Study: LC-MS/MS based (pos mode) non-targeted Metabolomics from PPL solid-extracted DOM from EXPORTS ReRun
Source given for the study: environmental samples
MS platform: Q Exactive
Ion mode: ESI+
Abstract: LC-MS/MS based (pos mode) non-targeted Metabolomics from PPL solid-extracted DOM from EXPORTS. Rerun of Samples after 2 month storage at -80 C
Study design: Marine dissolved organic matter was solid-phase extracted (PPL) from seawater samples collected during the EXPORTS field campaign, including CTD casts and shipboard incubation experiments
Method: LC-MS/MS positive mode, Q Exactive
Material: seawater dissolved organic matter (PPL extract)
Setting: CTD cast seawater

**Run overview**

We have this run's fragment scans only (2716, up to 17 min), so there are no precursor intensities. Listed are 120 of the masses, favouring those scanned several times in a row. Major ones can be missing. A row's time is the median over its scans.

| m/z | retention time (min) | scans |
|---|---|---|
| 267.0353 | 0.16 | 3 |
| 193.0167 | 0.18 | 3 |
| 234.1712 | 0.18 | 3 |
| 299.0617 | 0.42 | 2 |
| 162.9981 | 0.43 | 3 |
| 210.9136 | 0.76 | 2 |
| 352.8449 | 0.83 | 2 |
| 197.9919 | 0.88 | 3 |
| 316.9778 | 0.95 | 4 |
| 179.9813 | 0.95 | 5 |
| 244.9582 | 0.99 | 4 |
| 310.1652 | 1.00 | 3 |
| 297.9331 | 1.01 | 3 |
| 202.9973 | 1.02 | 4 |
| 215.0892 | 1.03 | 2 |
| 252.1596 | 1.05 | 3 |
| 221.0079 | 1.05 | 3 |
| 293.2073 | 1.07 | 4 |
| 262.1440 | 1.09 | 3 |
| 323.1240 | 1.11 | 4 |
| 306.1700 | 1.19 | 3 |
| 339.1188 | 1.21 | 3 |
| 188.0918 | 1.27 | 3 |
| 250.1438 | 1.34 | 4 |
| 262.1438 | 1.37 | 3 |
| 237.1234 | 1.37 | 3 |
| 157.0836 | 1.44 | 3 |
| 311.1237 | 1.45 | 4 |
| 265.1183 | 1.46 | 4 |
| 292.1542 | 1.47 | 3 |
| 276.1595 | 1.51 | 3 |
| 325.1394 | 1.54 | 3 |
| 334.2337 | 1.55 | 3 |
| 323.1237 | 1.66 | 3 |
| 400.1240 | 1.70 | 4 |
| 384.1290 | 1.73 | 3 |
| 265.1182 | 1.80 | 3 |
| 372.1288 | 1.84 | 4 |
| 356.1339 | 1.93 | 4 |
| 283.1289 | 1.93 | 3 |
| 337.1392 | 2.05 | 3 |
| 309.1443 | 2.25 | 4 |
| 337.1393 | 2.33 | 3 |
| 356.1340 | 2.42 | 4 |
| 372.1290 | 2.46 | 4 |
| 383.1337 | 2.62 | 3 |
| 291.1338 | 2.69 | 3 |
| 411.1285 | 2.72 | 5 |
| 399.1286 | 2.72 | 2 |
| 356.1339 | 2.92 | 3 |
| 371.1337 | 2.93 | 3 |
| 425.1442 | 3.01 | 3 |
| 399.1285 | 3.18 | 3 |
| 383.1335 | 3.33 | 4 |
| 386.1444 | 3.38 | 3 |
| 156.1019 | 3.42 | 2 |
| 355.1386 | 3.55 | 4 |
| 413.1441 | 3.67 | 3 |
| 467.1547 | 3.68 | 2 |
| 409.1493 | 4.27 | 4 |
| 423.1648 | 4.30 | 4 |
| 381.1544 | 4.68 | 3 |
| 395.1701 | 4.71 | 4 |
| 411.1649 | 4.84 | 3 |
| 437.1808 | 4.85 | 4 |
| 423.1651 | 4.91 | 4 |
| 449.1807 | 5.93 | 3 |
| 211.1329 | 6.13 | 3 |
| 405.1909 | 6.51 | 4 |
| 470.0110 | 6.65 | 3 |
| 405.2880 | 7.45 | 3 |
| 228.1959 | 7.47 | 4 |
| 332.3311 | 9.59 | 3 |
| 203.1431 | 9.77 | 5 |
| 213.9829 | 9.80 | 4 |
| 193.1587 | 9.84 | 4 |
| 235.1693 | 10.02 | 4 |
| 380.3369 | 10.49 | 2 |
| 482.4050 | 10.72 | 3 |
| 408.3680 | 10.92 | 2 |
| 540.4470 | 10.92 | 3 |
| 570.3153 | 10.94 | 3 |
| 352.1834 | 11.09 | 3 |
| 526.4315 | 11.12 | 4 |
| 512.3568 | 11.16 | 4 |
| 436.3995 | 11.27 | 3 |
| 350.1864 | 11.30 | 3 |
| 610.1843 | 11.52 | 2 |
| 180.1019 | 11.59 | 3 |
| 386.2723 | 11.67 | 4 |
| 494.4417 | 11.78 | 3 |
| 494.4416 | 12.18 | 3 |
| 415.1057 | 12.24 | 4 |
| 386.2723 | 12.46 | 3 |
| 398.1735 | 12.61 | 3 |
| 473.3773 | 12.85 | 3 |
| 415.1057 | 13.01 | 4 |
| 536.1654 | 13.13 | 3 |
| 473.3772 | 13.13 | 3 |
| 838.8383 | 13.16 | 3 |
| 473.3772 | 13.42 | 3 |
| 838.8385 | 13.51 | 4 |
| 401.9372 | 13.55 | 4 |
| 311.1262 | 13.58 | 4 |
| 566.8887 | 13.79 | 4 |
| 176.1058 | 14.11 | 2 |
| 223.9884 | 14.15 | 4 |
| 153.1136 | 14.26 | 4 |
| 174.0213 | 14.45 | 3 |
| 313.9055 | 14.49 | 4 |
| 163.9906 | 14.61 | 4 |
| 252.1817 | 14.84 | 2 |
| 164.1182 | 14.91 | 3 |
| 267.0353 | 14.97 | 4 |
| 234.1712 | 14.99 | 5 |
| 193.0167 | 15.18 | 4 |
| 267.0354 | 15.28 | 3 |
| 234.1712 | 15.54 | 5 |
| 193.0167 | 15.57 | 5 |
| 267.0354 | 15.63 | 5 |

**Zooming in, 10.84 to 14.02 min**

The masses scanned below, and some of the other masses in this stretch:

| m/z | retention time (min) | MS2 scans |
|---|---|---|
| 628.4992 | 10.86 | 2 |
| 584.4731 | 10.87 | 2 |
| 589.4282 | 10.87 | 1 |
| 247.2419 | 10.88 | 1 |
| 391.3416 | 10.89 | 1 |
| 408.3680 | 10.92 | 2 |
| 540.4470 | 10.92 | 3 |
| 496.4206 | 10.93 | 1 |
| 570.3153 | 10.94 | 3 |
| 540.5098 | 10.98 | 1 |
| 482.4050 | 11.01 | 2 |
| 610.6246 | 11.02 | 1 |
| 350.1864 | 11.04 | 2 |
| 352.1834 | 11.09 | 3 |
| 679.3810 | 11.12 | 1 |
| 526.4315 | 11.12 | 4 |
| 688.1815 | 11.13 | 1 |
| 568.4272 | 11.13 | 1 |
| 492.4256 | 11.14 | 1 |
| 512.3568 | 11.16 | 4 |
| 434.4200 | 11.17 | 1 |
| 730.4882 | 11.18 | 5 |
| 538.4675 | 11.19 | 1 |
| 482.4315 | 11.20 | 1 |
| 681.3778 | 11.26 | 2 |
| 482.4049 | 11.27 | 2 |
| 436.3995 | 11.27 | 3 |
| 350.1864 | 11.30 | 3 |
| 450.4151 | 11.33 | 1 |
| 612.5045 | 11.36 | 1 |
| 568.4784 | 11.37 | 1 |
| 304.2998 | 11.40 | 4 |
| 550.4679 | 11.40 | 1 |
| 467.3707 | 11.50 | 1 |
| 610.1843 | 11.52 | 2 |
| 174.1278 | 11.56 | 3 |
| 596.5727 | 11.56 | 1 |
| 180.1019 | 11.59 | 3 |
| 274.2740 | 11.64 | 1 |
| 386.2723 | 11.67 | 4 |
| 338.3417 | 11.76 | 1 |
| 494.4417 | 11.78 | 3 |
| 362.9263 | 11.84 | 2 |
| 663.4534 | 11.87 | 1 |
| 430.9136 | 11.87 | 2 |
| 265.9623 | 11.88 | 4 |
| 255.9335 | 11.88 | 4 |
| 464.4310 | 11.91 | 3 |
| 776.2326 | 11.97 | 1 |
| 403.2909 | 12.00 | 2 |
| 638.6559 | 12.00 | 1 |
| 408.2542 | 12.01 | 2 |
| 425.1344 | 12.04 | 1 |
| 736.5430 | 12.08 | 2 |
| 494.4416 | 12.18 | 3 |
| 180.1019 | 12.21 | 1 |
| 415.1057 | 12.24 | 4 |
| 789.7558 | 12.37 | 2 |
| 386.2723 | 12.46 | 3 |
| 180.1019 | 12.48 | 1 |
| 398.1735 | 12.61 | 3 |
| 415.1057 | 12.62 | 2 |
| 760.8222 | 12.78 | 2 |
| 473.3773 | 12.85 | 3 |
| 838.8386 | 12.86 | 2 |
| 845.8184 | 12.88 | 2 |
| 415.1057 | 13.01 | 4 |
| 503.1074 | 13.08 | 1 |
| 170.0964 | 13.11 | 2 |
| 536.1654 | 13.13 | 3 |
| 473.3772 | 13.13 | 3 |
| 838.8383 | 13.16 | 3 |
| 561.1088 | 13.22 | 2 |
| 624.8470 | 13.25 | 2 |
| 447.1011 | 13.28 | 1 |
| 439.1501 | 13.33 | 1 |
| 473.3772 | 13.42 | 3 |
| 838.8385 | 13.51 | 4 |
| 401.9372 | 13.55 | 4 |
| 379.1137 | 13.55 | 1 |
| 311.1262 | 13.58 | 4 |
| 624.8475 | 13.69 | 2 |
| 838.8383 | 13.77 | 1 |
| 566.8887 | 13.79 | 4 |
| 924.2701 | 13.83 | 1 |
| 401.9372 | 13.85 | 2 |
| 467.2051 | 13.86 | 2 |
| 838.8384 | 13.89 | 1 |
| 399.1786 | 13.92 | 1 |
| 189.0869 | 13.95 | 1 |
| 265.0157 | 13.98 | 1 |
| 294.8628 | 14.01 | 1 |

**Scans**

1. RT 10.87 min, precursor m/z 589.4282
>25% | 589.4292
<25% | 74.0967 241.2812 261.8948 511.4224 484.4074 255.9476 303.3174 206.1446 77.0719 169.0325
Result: Ion formula C30H62NaO9+; adduct and structure open. Another ion of the same compound would help confirm this.

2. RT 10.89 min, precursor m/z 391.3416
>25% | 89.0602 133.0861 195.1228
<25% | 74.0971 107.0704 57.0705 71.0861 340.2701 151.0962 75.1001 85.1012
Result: Likely 2-[2-[2-(2-tetradecoxyethoxy)ethoxy]ethoxy]ethanol, CCCCCCCCCCCCCCOCCOCCOCCOCCO or a close isomer (C22H46O5, [M+H]+). Likely class: Organooxygen compounds.
Peaks:
- 57.0705 C4H9+
- 71.0861 C5H11+
- 85.1012 C6H13+
- 107.0704 C4H11O3+
- 151.0962 C6H15O4+
- 195.1228 C8H19O5+

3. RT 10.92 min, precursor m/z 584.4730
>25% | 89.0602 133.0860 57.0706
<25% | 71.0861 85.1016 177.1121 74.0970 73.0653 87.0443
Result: Tentatively CCCCCCCCCCCCCCOCCOCCOCCOCCOCCOCCOCCOCCO or a related isomer (C30H62O9, [M+NH4]+). Likely class: Organooxygen compounds.
Peaks:
- 57.0706 C4H9+
- 71.0861 C5H11+
- 73.0653 C4H9O+
- 85.1016 C6H13+
- 87.0443 C4H7O2+
- 89.0602 C4H9O2+
- 133.0860 C6H13O3+
- 177.1121 C8H17O4+

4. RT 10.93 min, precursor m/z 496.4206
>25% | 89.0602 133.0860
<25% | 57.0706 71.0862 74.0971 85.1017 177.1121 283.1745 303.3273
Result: Tentatively 3,6,9,12,15,18-Hexaoxadotriacontan-1-ol, CCCCCCCCCCCCCCOCCOCCOCCOCCOCCOCCO or a related isomer (C26H54O7, [M+NH4]+).
Peaks:
- 57.0706 C4H9+
- 71.0862 C5H11+
- 85.1017 C6H13+

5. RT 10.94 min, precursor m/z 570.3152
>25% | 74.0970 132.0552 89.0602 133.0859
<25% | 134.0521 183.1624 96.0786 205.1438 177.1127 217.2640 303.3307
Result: Small ions: 133.0859 C6H13O3+, 89.0602 C4H9O2+, 74.0970 C4H12N+. Possible markers: 133.0859 (polyethylene glycol unit), 89.0602 (polyethylene glycol unit).

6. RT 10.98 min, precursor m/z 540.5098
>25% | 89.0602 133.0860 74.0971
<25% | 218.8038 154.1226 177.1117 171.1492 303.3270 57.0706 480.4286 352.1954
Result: Small ions: 171.1492 C9H19N2O+, 133.0860 C6H13O3+, 89.0602 C4H9O2+, 74.0971 C4H12N+. Possible markers: 133.0860 (polyethylene glycol unit), 89.0602 (polyethylene glycol unit).

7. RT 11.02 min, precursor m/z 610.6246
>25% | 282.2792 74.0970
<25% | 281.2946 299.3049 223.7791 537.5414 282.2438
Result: Small ions: 74.0970 C4H12N+. Tentative formulas, best first: C38H80N3O2+, score 0.44.

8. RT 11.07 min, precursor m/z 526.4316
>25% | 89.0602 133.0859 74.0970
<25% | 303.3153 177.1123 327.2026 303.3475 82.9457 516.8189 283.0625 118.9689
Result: Ion formula probably C27H60NO8+. Likely class: Organooxygen compounds.
Peaks:
- 327.2026 C14H31O8+

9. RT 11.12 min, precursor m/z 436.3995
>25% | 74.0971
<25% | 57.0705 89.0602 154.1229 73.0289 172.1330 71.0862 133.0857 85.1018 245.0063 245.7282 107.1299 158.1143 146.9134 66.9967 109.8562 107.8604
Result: Ion formula C24H54NO5+; adduct and structure open. Likely class: Organooxygen compounds. A better scan would help confirm this.
Peaks:
- 57.0705 C4H9+
- 71.0862 C5H11+
- 73.0289 C3H5O2+
- 85.1018 C6H13+
- 154.1229 C9H16NO+
- 172.1330 C9H18NO2+

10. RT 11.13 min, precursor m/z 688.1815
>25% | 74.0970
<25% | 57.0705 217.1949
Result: Small ions: 74.0970 C4H12N+. Tentative formulas, best first: C39H30NO11+, score 0.18.

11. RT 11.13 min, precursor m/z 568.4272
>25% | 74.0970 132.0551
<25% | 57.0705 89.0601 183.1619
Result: Small ions: 74.0970 C4H12N+, 57.0705 C4H9+.

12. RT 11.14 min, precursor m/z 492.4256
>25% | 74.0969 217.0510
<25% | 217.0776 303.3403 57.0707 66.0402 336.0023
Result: Ion formula probably C27H58NO6+. Another ion of the same compound would help confirm this.
Peaks:
- 57.0707 C4H9+
- 74.0969 C4H12N+

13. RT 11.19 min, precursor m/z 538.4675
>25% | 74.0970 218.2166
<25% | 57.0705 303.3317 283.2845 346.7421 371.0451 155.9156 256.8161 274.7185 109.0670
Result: Ion formula probably C29H64NO7+. A better scan would help confirm this.
Peaks:
- 57.0705 C4H9+

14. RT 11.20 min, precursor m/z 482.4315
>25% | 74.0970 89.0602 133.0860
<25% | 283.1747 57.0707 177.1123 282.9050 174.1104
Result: Small ions: 133.0860 C6H13O3+, 89.0602 C4H9O2+, 74.0970 C4H12N+. Possible markers: 133.0860 (polyethylene glycol unit), 89.0602 (polyethylene glycol unit).

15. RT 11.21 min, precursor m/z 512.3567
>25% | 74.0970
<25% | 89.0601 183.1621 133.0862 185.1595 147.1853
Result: Small ions: 133.0862 C6H13O3+, 89.0601 C4H9O2+, 74.0970 C4H12N+. Possible markers: 89.0601 (polyethylene glycol unit). Tentative formulas, best first: C28H50NO7+, score 0.23.

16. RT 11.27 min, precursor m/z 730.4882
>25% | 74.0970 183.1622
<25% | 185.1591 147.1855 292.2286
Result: Small ions: 74.0970 C4H12N+. Tentative formulas, best first: C42H68NO9+, score 0.34.

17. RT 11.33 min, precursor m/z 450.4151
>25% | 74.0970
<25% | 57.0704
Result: Small ions: 74.0970 C4H12N+, 57.0704 C4H9+.

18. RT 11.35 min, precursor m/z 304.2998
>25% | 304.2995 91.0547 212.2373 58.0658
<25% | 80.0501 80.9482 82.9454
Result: Tentatively Benzododecinium, CCCCCCCCCCCC[N+](C)(C)Cc1ccccc1 or a related isomer (C21H38N, [M]+).
Peaks:
- 58.0658 C3H8N+
- 80.0501 C5H6N+
- 91.0547 C7H7+
- 212.2373 C14H30N+ loss of C7H8
- 304.2995 precursor

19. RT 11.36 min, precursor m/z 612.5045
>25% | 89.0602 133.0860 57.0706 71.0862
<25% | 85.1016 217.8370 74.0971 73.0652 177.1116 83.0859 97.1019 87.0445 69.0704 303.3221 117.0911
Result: Tentatively CCCCCCCCCCCCOCCOCCOCCOCCOCCOCCOCCOCCOCCCC or a related isomer (C32H66O9, [M+NH4]+).
Peaks:
- 57.0706 C4H9+
- 69.0704 C5H9+
- 71.0862 C5H11+
- 73.0652 C4H9O+
- 83.0859 C6H11+
- 85.1016 C6H13+
- 87.0445 C4H7O2+
- 97.1019 C7H13+
- 117.0911 C6H13O2+

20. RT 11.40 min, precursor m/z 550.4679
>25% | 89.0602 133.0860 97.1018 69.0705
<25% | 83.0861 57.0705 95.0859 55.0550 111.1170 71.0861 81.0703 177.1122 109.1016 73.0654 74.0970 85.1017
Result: Tentatively CCCCCCCCC=CCCCCCCCCOCCOCCOCCOCCOCCOCCO or a related isomer (C30H60O7, [M+NH4]+).
Peaks:
- 55.0550 C4H7+
- 57.0705 C4H9+
- 69.0705 C5H9+
- 71.0861 C5H11+
- 73.0654 C4H9O+
- 81.0703 C6H9+
- 83.0861 C6H11+
- 85.1017 C6H13+
- 95.0859 C7H11+
- 97.1018 C7H13+
- 109.1016 C8H13+
- 111.1170 C8H15+

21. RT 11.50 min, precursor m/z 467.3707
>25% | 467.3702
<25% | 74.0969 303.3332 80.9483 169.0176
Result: Ion formula probably C26H52NaO5+. Another ion of the same compound would help confirm this.

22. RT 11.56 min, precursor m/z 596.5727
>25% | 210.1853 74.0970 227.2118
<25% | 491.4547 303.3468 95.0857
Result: Small ions: 74.0970 C4H12N+. Tentative formulas, best first: C36H74N3O3+, score 0.20.

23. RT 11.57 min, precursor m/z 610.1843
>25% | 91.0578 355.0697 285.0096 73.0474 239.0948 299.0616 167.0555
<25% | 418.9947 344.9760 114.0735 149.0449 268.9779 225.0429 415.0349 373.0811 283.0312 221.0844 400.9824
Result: Reads as siloxane background ion.

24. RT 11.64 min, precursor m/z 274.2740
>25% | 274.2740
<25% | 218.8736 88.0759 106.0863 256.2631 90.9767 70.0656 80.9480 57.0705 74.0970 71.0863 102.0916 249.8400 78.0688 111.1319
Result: Ion formula C16H36NO2+; adduct and structure open.

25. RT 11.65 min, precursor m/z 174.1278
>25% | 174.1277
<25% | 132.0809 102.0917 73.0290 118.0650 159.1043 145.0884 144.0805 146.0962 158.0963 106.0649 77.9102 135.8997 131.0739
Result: Likely 2,2,4-Trimethyl-1,2-dihydroquinoline, CC1=CC(C)(C)Nc2ccccc21 (C12H15N, [M+H]+).
Candidates for C12H15N [M+H]+, with the chance of each:
- 2,2,4-Trimethyl-1,2-dihydroquinoline, CC1=CC(C)(C)Nc2ccccc21 (76%)
- none of these (24%)
Peaks:
- 106.0649 C7H8N+ loss of C5H8
- 118.0650 C8H8N+ loss of C4H8
- 132.0809 C9H10N+ loss of C3H6
- 144.0805 C10H10N+ loss of C2H6
- 145.0884 C10H11N+•
- 146.0962 C10H12N+ loss of C2H4
- 158.0963 C11H12N+ loss of CH4
- 159.1043 C11H13N+•
- 174.1277 precursor

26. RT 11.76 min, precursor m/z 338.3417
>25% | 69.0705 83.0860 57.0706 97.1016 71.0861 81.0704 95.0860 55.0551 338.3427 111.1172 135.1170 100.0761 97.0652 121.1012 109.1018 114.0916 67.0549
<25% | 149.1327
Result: C22H44NO+; most likely C22H43NO as [M+H]+. No structure assigned. Likely class: Fatty Acyls.
Peaks:
- 55.0551 C4H7+
- 57.0706 C4H9+
- 67.0549 C5H7+
- 69.0705 C5H9+
- 71.0861 C5H11+
- 81.0704 C6H9+
- 83.0860 C6H11+
- 95.0860 C7H11+
- 97.0652 C6H9O+
- 97.1016 C7H13+
- 100.0761 C5H10NO+
- 109.1018 C8H13+
- 111.1172 C8H15+
- 114.0916 C6H12NO+
- 121.1012 C9H13+
- 135.1170 C10H15+
- 149.1327 C11H17+
- 338.3427 precursor

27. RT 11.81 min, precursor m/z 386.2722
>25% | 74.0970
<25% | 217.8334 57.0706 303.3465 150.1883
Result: Tentative formulas, best first: C21H40NO3S+, score 0.55. Top candidate: [M+H]+ of C21H39NO3S. If C21H40NO3S+: fragment formulas: 74.0970 C4H12N+, 57.0706 C4H9+.

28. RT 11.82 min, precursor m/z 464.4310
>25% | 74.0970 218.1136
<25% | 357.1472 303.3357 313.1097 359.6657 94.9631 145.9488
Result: Ion formula C26H58NO5+; adduct and structure open. A better scan would help confirm this.

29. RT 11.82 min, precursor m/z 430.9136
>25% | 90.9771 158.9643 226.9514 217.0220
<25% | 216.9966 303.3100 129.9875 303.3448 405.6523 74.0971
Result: Reads as salt cluster ion.

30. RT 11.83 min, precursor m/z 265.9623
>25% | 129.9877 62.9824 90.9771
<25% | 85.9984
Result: Reads as inorganic or metal-containing ion.

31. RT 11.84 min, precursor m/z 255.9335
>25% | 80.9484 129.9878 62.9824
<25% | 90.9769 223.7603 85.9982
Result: Reads as inorganic or metal-containing ion.

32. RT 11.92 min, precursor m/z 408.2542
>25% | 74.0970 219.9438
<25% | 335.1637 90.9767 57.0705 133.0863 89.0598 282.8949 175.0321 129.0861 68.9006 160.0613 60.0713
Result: Small ions: 160.0613 C6H10NO4+, 133.0863 C6H13O3+, 89.0598 C4H9O2+, 74.0970 C4H12N+, 57.0705 C4H9+. Tentative formulas, best first: C26H34NO3+, score 0.20.

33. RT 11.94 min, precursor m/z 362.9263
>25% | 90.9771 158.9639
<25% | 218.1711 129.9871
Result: Reads as salt cluster ion.

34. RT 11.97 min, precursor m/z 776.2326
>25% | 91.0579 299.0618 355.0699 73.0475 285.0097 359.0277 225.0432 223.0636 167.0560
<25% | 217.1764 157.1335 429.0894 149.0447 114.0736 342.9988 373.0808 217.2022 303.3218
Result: Reads as siloxane background ion.

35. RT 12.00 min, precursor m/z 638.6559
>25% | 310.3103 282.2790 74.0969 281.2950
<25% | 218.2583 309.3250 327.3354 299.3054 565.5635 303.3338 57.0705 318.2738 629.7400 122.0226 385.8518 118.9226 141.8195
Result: Small ions: 74.0969 C4H12N+, 57.0705 C4H9+.

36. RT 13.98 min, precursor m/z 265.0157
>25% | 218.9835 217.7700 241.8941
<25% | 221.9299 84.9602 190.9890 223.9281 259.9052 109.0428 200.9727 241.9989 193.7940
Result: Reads as inorganic or metal-containing ion.

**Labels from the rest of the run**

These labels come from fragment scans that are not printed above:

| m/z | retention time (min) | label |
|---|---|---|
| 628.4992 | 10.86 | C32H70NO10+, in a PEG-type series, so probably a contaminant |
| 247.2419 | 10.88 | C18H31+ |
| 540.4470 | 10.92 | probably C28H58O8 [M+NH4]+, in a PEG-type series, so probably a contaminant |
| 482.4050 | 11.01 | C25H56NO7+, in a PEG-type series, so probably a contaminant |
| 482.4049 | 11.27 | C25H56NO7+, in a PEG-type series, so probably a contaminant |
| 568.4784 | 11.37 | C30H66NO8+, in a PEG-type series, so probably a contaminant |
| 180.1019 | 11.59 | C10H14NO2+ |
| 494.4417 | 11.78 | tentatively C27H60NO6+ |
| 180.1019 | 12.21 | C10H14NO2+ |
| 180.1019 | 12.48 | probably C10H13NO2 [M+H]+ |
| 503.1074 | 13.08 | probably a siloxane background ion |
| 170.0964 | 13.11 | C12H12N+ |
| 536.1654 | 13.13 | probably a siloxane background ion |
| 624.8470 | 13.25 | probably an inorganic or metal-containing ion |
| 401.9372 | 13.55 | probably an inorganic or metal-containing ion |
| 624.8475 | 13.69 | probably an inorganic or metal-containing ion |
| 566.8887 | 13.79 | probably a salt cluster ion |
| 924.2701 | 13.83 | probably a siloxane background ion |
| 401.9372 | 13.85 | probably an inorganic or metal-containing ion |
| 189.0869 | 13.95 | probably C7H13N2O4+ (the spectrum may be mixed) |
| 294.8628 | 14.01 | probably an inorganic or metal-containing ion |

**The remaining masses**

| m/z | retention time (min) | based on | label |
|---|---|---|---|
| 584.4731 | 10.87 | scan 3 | tentatively CCCCCCCCCCCCCCOCCOCCOCCOCCOCCOCCOCCOCCO or an isomer, C30H62O9 [M+NH4]+, usually a lab contaminant |
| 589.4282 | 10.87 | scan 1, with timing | probably [M+Na]+ of the molecule that gives 584.4731 (tentatively CCCCCCCCCCCCCCOCCOCCOCCOCCOCCOCCOCCOCCO or an isomer), usually a lab contaminant |
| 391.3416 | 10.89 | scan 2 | likely 2-[2-[2-(2-tetradecoxyethoxy)ethoxy]ethoxy]ethanol or an isomer, C22H46O5 [M+H]+, usually a lab contaminant |
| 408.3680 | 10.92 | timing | probably [M+NH4]+ of the molecule that gives 391.3416 (C22H46O5), usually a lab contaminant |
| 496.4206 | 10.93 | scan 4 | tentatively 3,6,9,12,15,18-Hexaoxadotriacontan-1-ol or an isomer, C26H54O7 [M+NH4]+, usually a lab contaminant |
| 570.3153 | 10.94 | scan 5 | unknown |
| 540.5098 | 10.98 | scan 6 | unknown |
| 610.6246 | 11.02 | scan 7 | unknown |
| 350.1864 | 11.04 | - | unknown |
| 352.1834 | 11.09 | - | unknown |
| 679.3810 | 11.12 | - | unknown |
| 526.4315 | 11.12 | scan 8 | tentatively C27H60NO8+, in a PEG-type series, so probably a contaminant |
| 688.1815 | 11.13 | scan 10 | unknown |
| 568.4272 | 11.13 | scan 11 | unknown |
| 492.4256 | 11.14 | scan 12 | tentatively C27H58NO6+ |
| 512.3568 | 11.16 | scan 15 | unknown |
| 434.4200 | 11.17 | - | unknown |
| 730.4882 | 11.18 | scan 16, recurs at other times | unknown (perhaps background, or a peak's tail) |
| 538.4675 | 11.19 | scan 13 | tentatively C29H64NO7+ |
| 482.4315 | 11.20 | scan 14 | unknown |
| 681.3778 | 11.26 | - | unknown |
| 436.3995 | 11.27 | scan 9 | probably C24H54NO5+, in a PEG-type series, so probably a contaminant |
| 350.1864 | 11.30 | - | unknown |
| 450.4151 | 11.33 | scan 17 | unknown |
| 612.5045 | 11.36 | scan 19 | tentatively CCCCCCCCCCCCOCCOCCOCCOCCOCCOCCOCCOCCOCCCC or an isomer, C32H66O9 [M+NH4]+, usually a lab contaminant |
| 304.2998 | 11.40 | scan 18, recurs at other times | tentatively Benzododecinium or an isomer, C21H38N [M]+, usually a lab contaminant (perhaps background, or a peak's tail) |
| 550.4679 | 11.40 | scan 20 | tentatively CCCCCCCCC=CCCCCCCCCOCCOCCOCCOCCOCCOCCO or an isomer, C30H60O7 [M+NH4]+, usually a lab contaminant |
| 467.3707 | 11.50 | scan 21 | tentatively C26H52NaO5+ |
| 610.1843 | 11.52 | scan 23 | probably a siloxane background ion |
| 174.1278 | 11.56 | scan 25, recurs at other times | likely 2,2,4-Trimethyl-1,2-dihydroquinoline, C12H15N [M+H]+, usually a lab contaminant (perhaps background, or a peak's tail) |
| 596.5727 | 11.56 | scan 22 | unknown |
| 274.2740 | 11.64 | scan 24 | probably C16H36NO2+ |
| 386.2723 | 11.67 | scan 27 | unknown |
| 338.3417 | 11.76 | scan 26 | probably C22H43NO [M+H]+ |
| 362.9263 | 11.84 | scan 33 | probably a salt cluster ion |
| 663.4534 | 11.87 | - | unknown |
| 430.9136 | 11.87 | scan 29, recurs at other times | probably a salt cluster ion (perhaps background, or a peak's tail) |
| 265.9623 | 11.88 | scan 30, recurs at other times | probably an inorganic or metal-containing ion (perhaps background, or a peak's tail) |
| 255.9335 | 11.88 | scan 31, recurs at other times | probably an inorganic or metal-containing ion (perhaps background, or a peak's tail) |
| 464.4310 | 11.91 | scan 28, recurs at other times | probably C26H58NO5+ (perhaps background, or a peak's tail) |
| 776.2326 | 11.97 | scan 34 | probably a siloxane background ion |
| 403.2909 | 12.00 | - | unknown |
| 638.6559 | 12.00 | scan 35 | unknown |
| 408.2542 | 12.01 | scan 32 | unknown |
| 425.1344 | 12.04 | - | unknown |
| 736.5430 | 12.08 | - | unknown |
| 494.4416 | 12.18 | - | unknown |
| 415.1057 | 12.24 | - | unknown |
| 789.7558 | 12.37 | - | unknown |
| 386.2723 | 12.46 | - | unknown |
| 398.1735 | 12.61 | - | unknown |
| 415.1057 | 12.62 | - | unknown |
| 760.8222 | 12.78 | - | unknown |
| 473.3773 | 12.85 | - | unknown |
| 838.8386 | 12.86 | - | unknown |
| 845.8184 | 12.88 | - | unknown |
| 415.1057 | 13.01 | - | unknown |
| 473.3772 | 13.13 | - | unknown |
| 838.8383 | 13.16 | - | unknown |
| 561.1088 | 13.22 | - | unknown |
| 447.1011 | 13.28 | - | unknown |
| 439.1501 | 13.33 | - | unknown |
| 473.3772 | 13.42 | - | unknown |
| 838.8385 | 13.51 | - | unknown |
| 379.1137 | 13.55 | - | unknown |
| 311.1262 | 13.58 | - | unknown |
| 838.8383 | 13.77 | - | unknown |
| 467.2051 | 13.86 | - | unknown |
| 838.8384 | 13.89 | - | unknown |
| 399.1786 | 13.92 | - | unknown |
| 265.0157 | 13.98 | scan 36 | probably an inorganic or metal-containing ion |

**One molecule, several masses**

- At 10.87 min, 2 masses probably come from one molecule, tentatively CCCCCCCCCCCCCCOCCOCCOCCOCCOCCOCCOCCOCCO or an isomer (C30H62O9), usually a lab contaminant: 584.4731 [M+NH4]+ and 589.4282 [M+Na]+.
- At 10.89 min, 2 masses probably come from one molecule, likely 2-[2-[2-(2-tetradecoxyethoxy)ethoxy]ethoxy]ethanol or an isomer (C22H46O5), usually a lab contaminant: 391.3416 [M+H]+ and 408.3680 [M+NH4]+.